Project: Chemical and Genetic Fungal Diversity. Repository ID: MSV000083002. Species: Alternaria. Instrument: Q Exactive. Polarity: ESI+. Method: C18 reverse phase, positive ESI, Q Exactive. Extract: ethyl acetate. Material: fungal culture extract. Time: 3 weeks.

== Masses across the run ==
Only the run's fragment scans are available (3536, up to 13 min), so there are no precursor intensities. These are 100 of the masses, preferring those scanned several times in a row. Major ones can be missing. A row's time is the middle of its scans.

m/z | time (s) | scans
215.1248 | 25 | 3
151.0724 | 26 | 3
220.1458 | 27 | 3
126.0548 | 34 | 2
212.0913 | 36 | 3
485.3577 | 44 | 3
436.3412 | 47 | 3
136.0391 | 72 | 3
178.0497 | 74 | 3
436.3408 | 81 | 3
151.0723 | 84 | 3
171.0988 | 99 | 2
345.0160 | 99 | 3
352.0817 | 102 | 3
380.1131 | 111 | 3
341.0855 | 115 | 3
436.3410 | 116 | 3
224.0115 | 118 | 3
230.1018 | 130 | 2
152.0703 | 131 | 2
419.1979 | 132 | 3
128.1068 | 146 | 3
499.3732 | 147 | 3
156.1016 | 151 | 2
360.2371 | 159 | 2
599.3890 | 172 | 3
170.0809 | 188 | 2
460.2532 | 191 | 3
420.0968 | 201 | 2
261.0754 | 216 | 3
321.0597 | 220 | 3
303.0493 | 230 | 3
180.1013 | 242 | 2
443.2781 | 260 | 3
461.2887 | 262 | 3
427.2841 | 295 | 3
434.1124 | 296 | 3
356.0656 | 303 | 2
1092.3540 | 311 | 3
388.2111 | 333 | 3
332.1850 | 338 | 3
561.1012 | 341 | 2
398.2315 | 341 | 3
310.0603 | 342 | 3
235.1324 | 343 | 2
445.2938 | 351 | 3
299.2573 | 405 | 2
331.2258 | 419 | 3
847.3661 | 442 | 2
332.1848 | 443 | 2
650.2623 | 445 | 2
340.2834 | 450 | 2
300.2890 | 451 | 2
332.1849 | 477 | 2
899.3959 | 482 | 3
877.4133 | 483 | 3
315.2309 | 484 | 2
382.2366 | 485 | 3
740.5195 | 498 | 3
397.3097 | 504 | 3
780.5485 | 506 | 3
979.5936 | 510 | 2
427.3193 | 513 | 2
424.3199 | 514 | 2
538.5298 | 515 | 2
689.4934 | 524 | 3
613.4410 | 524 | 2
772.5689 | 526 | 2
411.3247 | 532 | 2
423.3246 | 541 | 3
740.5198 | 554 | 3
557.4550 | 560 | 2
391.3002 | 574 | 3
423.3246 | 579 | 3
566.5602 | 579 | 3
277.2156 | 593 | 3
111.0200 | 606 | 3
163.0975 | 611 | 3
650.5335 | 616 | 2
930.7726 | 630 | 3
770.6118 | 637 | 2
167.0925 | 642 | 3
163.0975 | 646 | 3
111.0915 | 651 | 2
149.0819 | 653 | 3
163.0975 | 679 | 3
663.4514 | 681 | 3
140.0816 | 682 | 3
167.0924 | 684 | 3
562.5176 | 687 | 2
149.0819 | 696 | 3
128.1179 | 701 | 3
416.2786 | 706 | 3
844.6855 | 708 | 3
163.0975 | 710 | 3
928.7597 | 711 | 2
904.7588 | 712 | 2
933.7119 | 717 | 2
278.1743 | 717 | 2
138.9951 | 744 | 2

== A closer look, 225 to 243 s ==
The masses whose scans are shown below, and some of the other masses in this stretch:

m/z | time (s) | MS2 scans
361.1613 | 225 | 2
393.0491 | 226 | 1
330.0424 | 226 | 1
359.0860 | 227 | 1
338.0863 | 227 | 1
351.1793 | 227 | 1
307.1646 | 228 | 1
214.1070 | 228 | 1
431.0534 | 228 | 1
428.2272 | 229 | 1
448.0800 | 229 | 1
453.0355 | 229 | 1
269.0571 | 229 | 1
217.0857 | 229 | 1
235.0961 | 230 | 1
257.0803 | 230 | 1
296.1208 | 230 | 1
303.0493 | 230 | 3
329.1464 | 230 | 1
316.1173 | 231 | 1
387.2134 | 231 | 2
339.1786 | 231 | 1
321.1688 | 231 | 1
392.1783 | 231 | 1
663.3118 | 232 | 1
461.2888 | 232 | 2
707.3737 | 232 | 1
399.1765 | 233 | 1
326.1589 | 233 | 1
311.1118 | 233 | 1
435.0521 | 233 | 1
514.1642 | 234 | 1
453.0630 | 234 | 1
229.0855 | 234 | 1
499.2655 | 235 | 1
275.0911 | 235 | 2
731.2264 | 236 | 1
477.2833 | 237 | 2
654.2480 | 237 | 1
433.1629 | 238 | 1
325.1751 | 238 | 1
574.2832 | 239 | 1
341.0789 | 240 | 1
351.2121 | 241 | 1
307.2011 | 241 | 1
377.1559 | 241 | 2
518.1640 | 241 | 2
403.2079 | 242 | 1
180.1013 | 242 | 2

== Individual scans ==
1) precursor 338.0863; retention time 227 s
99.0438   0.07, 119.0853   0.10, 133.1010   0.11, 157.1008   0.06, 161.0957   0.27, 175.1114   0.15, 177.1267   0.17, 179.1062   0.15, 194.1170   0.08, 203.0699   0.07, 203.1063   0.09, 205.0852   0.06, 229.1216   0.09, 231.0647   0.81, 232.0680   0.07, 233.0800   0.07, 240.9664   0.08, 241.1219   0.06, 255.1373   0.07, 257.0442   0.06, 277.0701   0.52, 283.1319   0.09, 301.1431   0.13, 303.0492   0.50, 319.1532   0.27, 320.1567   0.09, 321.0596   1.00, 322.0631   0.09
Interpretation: Tentatively alternarian acid, COc1cc(O)c(C(=O)O)c(-c2c(C)cc(C(=O)O)oc2=O)c1 or a related isomer (C15H12O8, [M+NH4]+). (p = 0.56).
Chance of each structure for C15H12O8 [M+NH4]+: alternarian acid, COc1cc(O)c(C(=O)O)c(-c2c(C)cc(C(=O)O)oc2=O)c1 0.20; COc1cc(O)cc(-c2c(C)cc(C(=O)O)oc2=O)c1C(=O)O 0.06; COc1cc(O)c(C(=O)O)c(-c2c(C)cc(=O)oc2C(=O)O)c1 0.04; not listed 0.70
Peaks: 321.0596 C15H13O8+ (NH3 lost); 303.0492 C15H11O7+ (H2O + NH3 lost); 277.0701 C14H13O6+ (CH3NO2 lost); 257.0442 C14H9O5+; 233.0800 C13H13O4+; 231.0647 C13H11O4+; 205.0852 C12H13O3+; 203.1063 C13H15O2+; 203.0699 C12H11O3+; 175.1114 C12H15O+; 161.0957 C11H13O+; 157.1008 C12H13+; 133.1010 C10H13+; 119.0853 C9H11+; 99.0438 C5H7O2+

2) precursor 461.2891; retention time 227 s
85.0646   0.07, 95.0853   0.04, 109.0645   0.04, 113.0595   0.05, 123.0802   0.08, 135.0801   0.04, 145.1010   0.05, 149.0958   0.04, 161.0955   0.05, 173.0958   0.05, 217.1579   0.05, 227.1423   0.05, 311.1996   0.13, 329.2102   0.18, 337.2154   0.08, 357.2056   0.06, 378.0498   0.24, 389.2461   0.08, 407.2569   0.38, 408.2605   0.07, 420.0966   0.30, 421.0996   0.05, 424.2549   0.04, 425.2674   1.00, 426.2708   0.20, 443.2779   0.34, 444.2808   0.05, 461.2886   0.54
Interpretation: Likely formula C27H40O6 ([M+H]+, ion C27H41O6+). (p = 0.80).
Peaks: 461.2886 C27H41O6+ precursor; 443.2779 C27H39O5+ (H2O lost); 425.2674 C27H37O4+ (2 H2O lost); 407.2569 C27H35O3+ (3 H2O lost); 389.2461 C27H33O2+; 357.2056 C22H29O4+; 329.2102 C21H29O3+; 311.1996 C21H27O2+; 227.1423 C16H19O+; 217.1579 C15H21O+; 173.0958 C12H13O+; 161.0955 C11H13O+; 145.1010 C11H13+; 135.0801 C9H11O+; 123.0802 C8H11O+; 113.0595 C6H9O2+; 109.0645 C7H9O+; 95.0853 C7H11+; 85.0646 C5H9O+

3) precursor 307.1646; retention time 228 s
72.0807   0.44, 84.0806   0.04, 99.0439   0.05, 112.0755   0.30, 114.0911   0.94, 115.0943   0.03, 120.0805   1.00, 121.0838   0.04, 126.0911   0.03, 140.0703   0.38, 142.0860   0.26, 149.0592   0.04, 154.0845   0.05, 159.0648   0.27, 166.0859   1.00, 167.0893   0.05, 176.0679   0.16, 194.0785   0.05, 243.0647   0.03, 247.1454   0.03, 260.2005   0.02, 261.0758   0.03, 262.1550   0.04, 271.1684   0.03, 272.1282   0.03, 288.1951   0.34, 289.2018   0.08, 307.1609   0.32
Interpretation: Tentatively Acetyl-valyl-phenylalanine, CC(=O)NC(C(=O)NC(Cc1ccccc1)C(=O)O)C(C)C or a related isomer (C16H22N2O4, [M+H]+). (p = 0.54). Class: Carboxylic acids and derivatives.
Peaks: 307.1609 C16H23N2O4+ precursor; 166.0859 C9H12NO2+; 159.0648 C7H11O4+; 142.0860 C7H12NO2+; 140.0703 C7H10NO2+; 120.0805 C8H10N+; 114.0911 C6H12NO+; 112.0755 C6H10NO+; 99.0439 C5H7O2+; 84.0806 C5H10N+; 72.0807 C4H10N+

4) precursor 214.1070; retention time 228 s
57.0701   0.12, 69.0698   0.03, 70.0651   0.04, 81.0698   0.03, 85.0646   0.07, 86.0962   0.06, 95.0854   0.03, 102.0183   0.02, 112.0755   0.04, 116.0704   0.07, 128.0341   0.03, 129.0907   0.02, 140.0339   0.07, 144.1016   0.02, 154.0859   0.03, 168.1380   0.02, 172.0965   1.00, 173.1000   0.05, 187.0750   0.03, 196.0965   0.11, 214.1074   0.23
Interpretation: Composition C10H16NO4+; not identified further. (p = 1.00).
Peaks: 214.1074 C10H16NO4+ precursor; 196.0965 C10H14NO3+ (H2O lost); 172.0965 C8H14NO3+ (C2H2O lost); 140.0339 C6H6NO3+ (C4H10O lost); 116.0704 C5H10NO2+ (C5H6O2 lost); 86.0962 C5H12N+; 85.0646 C5H9O+; 57.0701 C4H9+

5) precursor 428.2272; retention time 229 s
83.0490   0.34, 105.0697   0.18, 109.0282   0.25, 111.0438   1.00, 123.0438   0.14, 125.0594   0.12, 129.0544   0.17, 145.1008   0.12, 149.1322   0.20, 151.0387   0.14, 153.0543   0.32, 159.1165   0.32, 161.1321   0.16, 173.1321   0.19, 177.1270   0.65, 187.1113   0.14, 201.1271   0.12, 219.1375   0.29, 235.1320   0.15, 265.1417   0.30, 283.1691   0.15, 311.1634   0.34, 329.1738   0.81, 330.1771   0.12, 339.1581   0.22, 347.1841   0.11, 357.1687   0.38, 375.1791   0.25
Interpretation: Likely formula C21H30O8 ([M+NH4]+, ion C21H34NO8+). (p = 0.99).
Peaks: 375.1791 C21H27O6+ (2 H2O + NH3 lost); 357.1687 C21H25O5+; 347.1841 C20H27O5+; 339.1581 C21H23O4+; 329.1738 C20H25O4+; 311.1634 C20H23O3+; 283.1691 C19H23O2+; 235.1320 C14H19O3+; 219.1375 C14H19O2+; 201.1271 C14H17O+; 187.1113 C13H15O+; 177.1270 C12H17O+; 173.1321 C13H17+; 161.1321 C12H17+; 159.1165 C12H15+; 153.0543 C8H9O3+; 151.0387 C8H7O3+; 149.1322 C11H17+; 145.1008 C11H13+; 129.0544 C6H9O3+; 125.0594 C7H9O2+; 123.0438 C7H7O2+; 111.0438 C6H7O2+; 109.0282 C6H5O2+; 105.0697 C8H9+; 83.0490 C5H7O+

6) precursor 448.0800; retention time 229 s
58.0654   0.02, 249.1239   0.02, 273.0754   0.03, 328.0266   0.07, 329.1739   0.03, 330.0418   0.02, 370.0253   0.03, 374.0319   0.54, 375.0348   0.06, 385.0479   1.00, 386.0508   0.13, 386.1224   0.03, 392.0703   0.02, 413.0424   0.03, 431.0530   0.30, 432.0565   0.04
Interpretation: Ion formula probably C19H18N3O8S+. Another ion of the same compound would help confirm this. (p = 0.79).
Peaks: 431.0530 C19H15N2O8S+ (NH3 lost); 385.0479 C18H13N2O6S+ (CH5NO2 lost); 374.0319 C17H12NO7S+ (C2H6N2O lost); 328.0266 C16H10NO5S+

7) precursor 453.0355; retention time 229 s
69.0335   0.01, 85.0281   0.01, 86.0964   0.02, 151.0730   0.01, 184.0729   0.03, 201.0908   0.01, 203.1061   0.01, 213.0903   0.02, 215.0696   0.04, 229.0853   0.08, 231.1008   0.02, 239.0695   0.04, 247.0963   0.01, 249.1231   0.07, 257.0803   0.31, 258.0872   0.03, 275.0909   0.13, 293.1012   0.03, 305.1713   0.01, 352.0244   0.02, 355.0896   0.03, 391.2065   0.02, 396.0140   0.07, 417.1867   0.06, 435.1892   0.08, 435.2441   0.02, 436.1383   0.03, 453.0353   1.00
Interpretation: Likely formula C19H14N2O8S ([M+Na]+, ion C19H14N2NaO8S+). Another ion of the same compound would help confirm this. (p = 0.72).
Peaks: 453.0353 C19H14N2NaO8S+ precursor; 396.0140 C17H11NNaO7S+ (C2H3NO lost); 352.0244 C16H11NNaO5S+; 275.0909 C16H14NNaO2+•; 257.0803 C15H13O4+; 239.0695 C15H11O3+; 215.0696 C13H11O3+; 85.0281 C4H5O2+; 69.0335 C4H5O+

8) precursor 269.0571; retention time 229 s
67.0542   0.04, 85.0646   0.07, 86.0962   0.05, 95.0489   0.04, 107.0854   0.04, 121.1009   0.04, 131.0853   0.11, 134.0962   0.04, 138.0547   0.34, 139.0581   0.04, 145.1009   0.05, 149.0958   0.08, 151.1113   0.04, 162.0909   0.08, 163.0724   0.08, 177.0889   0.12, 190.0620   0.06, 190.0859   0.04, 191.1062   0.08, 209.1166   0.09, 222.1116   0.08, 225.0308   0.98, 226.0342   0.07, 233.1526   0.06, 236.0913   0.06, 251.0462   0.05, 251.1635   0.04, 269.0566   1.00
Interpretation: Likely metal adduct ion. (p = 0.56)

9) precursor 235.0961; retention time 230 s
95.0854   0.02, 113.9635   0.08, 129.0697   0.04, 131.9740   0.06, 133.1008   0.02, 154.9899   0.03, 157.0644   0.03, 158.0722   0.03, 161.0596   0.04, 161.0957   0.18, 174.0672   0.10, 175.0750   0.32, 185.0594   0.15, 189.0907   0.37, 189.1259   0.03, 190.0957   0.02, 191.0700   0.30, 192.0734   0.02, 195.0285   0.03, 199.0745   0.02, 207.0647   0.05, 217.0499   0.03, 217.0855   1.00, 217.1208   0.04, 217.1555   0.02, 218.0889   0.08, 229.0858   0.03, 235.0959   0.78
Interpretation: Likely formula C13H14O4 ([M+H]+, ion C13H15O4+). (p = 0.83).
Peaks: 235.0959 C13H15O4+ precursor; 217.0855 C13H13O3+ (H2O lost); 207.0647 C11H11O4+ (C2H4 lost); 191.0700 C11H11O3+ (C2H4O lost); 189.0907 C12H13O2+ (CH2O2 lost); 185.0594 C12H9O2+; 175.0750 C11H11O2+ (C2H4O2 lost); 174.0672 C11H10O2+•; 161.0957 C11H13O+ (C2H2O3 lost); 161.0596 C10H9O2+ (C3H6O2 lost)

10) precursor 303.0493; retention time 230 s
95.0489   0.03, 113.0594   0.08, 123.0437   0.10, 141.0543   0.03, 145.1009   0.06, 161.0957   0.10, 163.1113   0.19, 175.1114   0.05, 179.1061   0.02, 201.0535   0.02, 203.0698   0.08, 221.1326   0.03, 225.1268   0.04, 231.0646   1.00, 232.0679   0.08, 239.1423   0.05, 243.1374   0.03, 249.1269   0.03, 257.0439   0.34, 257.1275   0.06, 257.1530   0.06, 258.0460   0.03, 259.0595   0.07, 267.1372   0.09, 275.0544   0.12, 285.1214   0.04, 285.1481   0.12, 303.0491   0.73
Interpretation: Elutes with scan 1, and together they fit one molecule, C15H12O8, as [M+NH4]+ there and [M+H-H2O]+ here. The ion is then C15H11O7+.
Peaks: 303.0491 C15H11O7+ precursor; 275.0544 C14H11O6+ (CO lost); 259.0595 C14H11O5+ (CO2 lost); 257.0439 C14H9O5+ (CH2O2 lost); 231.0646 C13H11O4+ (C2O3 lost); 203.0698 C12H11O3+ (C3O4 lost); 123.0437 C7H7O2+

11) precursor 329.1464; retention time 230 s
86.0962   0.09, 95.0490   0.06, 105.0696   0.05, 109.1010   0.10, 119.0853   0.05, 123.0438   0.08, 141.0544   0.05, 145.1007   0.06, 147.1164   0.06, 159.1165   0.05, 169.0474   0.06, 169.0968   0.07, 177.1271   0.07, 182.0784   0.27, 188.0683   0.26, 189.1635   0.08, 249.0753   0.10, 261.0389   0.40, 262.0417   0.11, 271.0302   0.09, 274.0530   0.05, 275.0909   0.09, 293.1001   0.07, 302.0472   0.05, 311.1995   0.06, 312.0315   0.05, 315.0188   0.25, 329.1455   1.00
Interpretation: Comes out with scan 3, and the two masses fit one molecule, C16H22N2O4, as [M+H]+ there and [M+Na]+ here. That would make the ion C16H22N2NaO4+.
Peaks: 329.1455 C16H22N2NaO4+ precursor; 189.1635 C14H21+; 188.0683 C9H11NNaO2+; 182.0784 C7H13NNaO3+; 177.1271 C12H17O+; 169.0968 C8H13N2O2+; 169.0474 C6H10NaO4+; 159.1165 C12H15+; 147.1164 C11H15+; 145.1007 C11H13+; 141.0544 C7H9O3+; 123.0438 C7H7O2+; 119.0853 C9H11+; 109.1010 C8H13+; 105.0696 C8H9+; 95.0490 C6H7O+; 86.0962 C5H12N+

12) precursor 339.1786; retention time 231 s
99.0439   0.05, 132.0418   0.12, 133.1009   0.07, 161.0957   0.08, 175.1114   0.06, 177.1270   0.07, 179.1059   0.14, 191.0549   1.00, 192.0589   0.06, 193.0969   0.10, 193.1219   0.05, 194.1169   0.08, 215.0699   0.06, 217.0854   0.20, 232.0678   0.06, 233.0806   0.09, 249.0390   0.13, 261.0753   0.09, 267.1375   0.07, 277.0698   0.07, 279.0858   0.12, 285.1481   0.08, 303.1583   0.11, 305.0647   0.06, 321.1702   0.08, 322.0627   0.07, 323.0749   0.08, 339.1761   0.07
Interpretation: Composition C18H27O6+; not identified further. This scan alone may not settle the call. (p = 0.91).
Peaks: 339.1761 C18H27O6+ precursor; 321.1702 C18H25O5+ (H2O lost); 303.1583 C18H23O4+ (2 H2O lost); 285.1481 C18H21O3+ (3 H2O lost); 267.1375 C18H19O2+; 193.1219 C12H17O2+; 191.0549 C7H11O6+; 179.1059 C11H15O2+; 177.1270 C12H17O+; 175.1114 C12H15O+; 161.0957 C11H13O+; 133.1009 C10H13+; 99.0439 C5H7O2+

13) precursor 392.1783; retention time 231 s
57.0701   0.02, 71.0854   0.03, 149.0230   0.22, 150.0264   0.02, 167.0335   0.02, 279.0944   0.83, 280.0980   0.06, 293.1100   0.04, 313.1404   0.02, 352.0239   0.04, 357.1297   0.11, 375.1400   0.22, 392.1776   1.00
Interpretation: Likely formula C17H27N3O6 ([M+Na]+, ion C17H27N3NaO6+). (p = 0.73).
Peaks: 392.1776 C17H27N3NaO6+ precursor; 293.1100 C12H18N2NaO5+ (C5H9NO lost); 279.0944 C11H16N2NaO5+; 149.0230 C8H5O3+

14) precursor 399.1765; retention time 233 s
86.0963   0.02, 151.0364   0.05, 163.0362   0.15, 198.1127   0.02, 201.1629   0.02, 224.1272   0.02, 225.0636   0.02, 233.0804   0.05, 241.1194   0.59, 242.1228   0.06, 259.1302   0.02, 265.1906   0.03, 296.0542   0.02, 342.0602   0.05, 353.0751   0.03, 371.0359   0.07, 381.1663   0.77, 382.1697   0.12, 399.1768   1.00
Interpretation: Mass differences fit H2O to 381.1663.

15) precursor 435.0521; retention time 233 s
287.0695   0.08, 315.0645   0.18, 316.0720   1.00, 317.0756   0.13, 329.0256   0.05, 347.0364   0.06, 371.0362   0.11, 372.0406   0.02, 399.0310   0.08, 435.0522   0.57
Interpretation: Ion formula probably C23H15O7S+. Another ion of the same compound would help confirm this. (p = 0.76).
Peaks: 435.0522 C23H15O7S+ precursor; 347.0364 C20H11O4S+ (C3H4O3 lost); 316.0720 C20H12O4+•; 315.0645 C20H11O4+; 287.0695 C19H11O3+

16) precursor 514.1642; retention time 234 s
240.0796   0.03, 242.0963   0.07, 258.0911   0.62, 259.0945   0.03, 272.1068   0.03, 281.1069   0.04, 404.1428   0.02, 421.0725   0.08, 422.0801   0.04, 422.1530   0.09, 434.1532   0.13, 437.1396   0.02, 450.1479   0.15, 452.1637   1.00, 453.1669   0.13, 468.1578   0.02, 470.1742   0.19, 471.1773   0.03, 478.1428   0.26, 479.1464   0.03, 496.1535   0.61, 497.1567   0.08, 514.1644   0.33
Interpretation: Mass differences fit H2O to 496.1535, 2 H2O to 478.1428, CO2 to 470.1742, CH2O2 + H2O to 450.1479.

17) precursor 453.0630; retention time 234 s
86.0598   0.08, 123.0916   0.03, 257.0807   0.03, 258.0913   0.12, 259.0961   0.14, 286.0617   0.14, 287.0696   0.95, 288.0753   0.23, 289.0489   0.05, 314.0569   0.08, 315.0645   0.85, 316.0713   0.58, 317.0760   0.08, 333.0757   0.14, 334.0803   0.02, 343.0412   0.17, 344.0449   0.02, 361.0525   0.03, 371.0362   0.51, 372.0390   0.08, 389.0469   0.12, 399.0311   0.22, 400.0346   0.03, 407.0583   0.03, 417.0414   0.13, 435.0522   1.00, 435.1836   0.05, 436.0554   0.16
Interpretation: Likely formula C23H16O8S ([M+H]+, ion C23H17O8S+). (p = 0.78).
Peaks: 435.0522 C23H15O7S+ (H2O lost); 417.0414 C23H13O6S+ (2 H2O lost); 389.0469 C22H13O5S+ (CH2O2 + H2O lost); 343.0412 C21H11O3S+; 333.0757 C20H13O5+; 316.0713 C20H12O4+•; 315.0645 C20H11O4+; 287.0696 C19H11O3+; 286.0617 C19H10O3+•

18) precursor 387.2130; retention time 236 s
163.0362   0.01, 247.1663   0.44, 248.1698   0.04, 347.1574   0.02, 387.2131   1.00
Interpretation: Likely formula C21H32O5 ([M+Na]+, ion C21H32NaO5+). (p = 0.98).
Chance of each structure for C21H32O5 [M+Na]+: Talarolutin B, CC1CC(=O)C2=C(O1)OC1(C)CCC3C(C)(C)C(O)CC(O)C3(C)C1C2 0.22; Tricycloalternarene 6a, CC(CCC(O)C(C)(C)O)C1=CCC2(C)OC3=C(CC12)C(=O)CCC3O 0.11; Tricycloalternarene E, CC(CO)CCCC(C)C1=CCC2(C)OC3=C(CC12O)C(=O)C(O)CC3 0.11; Tricycloalternarene 6b, CC(CCC(O)C(C)(C)O)C1=CCC2(C)OC3=C(CC12)C(=O)C(O)CC3 0.08; not listed 0.48
Peaks: 387.2131 C21H32NaO5+ precursor; 247.1663 C14H24NaO2+

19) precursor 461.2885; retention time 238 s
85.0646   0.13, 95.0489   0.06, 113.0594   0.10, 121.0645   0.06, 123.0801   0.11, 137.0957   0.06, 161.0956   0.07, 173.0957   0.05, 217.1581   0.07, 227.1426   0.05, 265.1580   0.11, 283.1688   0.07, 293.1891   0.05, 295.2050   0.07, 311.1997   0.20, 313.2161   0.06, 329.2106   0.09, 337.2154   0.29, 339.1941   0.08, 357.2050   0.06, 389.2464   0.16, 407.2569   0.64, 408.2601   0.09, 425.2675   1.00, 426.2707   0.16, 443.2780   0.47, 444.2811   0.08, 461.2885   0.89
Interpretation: Likely formula C27H40O6 ([M+H]+, ion C27H41O6+). (p = 0.79). Class: Steroids and steroid derivatives.
Peaks: 461.2885 C27H41O6+ precursor; 443.2780 C27H39O5+ (H2O lost); 425.2675 C27H37O4+ (2 H2O lost); 407.2569 C27H35O3+ (3 H2O lost); 389.2464 C27H33O2+; 357.2050 C22H29O4+; 329.2106 C21H29O3+; 313.2161 C21H29O2+; 311.1997 C21H27O2+; 295.2050 C21H27O+; 283.1688 C19H23O2+; 227.1426 C16H19O+; 217.1581 C15H21O+; 173.0957 C12H13O+; 161.0956 C11H13O+; 137.0957 C9H13O+; 123.0801 C8H11O+; 121.0645 C8H9O+; 113.0594 C6H9O2+; 95.0489 C6H7O+; 85.0646 C5H9O+

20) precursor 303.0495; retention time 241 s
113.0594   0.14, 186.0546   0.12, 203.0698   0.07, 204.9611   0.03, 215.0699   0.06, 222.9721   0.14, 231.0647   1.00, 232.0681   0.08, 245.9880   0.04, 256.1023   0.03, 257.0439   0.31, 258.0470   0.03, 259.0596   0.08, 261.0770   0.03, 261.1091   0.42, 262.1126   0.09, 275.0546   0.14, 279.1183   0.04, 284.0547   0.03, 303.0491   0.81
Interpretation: This mass peaks at the same time as that of scan 1, and the two masses fit one molecule, C15H12O8, as [M+NH4]+ there and [M+H-H2O]+ here. So this ion is probably C15H11O7+.
Peaks: 303.0491 C15H11O7+ precursor; 275.0546 C14H11O6+ (CO lost); 259.0596 C14H11O5+ (CO2 lost); 257.0439 C14H9O5+ (CH2O2 lost); 231.0647 C13H11O4+ (C2O3 lost); 215.0699 C13H11O3+ (C2O4 lost); 203.0698 C12H11O3+ (C3O4 lost)

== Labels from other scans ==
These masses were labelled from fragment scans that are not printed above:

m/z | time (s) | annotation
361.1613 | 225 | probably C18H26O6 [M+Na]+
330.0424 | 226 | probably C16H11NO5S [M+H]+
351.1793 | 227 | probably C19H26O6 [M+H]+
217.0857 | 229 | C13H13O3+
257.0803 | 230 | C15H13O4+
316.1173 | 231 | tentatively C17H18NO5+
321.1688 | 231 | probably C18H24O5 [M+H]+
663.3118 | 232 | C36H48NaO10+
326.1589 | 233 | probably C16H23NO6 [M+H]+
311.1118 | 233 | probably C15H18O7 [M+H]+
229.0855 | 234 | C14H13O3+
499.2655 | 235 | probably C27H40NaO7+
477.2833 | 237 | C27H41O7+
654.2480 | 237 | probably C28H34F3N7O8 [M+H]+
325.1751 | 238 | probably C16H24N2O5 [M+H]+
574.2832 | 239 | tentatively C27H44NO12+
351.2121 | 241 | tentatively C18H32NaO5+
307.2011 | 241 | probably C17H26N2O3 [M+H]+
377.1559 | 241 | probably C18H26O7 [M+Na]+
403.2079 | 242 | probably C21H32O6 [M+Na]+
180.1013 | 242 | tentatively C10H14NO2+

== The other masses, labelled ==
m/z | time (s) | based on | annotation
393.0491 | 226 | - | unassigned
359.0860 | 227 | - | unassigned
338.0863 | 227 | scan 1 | tentatively alternarian acid or an isomer, C15H12O8 [M+NH4]+
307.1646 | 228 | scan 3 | tentatively Acetyl-valyl-phenylalanine or an isomer, C16H22N2O4 [M+H]+
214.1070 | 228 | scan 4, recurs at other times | C10H16NO4+ (perhaps background, or a peak's tail)
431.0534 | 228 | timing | probably [M+H]+ of the molecule that gives 453.0355 (C19H14N2O8S)
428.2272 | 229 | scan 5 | probably C21H30O8 [M+NH4]+
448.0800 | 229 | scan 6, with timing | probably [M+NH4]+ of the molecule that gives 453.0355 (C19H14N2O8S)
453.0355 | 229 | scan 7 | probably C19H14N2O8S [M+Na]+
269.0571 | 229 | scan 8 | probably a metal adduct ion
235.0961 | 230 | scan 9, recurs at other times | probably C13H14O4 [M+H]+ (perhaps background, or a peak's tail)
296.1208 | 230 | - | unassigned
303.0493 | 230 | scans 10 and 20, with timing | probably [M+H-H2O]+ of the molecule that gives 338.0863 (tentatively alternarian acid or an isomer)
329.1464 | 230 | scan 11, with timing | probably [M+Na]+ of the molecule that gives 307.1646 (tentatively Acetyl-valyl-phenylalanine or an isomer)
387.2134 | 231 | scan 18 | probably C21H32O5 [M+Na]+
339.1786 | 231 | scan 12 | probably C18H27O6+
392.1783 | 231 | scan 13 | probably C17H27N3O6 [M+Na]+
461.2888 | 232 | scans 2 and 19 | probably C27H40O6 [M+H]+
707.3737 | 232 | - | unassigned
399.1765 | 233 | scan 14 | unassigned
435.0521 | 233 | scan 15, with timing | probably [M+H-H2O]+ of the molecule that gives 453.0630 (C23H16O8S)
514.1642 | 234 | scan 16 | unassigned
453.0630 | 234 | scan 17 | probably C23H16O8S [M+H]+
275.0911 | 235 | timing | probably [M+H-2H2O]+ of the molecule that gives 311.1118 (C15H18O7)
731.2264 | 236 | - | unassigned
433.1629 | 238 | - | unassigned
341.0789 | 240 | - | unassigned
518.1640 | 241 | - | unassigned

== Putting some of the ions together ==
- At 227 s, 2 masses probably come from one molecule, tentatively alternarian acid or an isomer (C15H12O8): 338.0863 [M+NH4]+ and 303.0493 [M+H-H2O]+.
- At 228 s, 2 masses probably come from one molecule, tentatively Acetyl-valyl-phenylalanine or an isomer (C16H22N2O4): 307.1646 [M+H]+ and 329.1464 [M+Na]+.
- At 229 s, 3 masses probably come from one molecule, C19H14N2O8S: 453.0355 [M+Na]+, 431.0534 [M+H]+ and 448.0800 [M+NH4]+.
- At 233 s, 2 masses probably come from one molecule, C15H18O7: 311.1118 [M+H]+ and 275.0911 [M+H-2H2O]+.
- At 234 s, 2 masses probably come from one molecule, C23H16O8S: 453.0630 [M+H]+ and 435.0521 [M+H-H2O]+.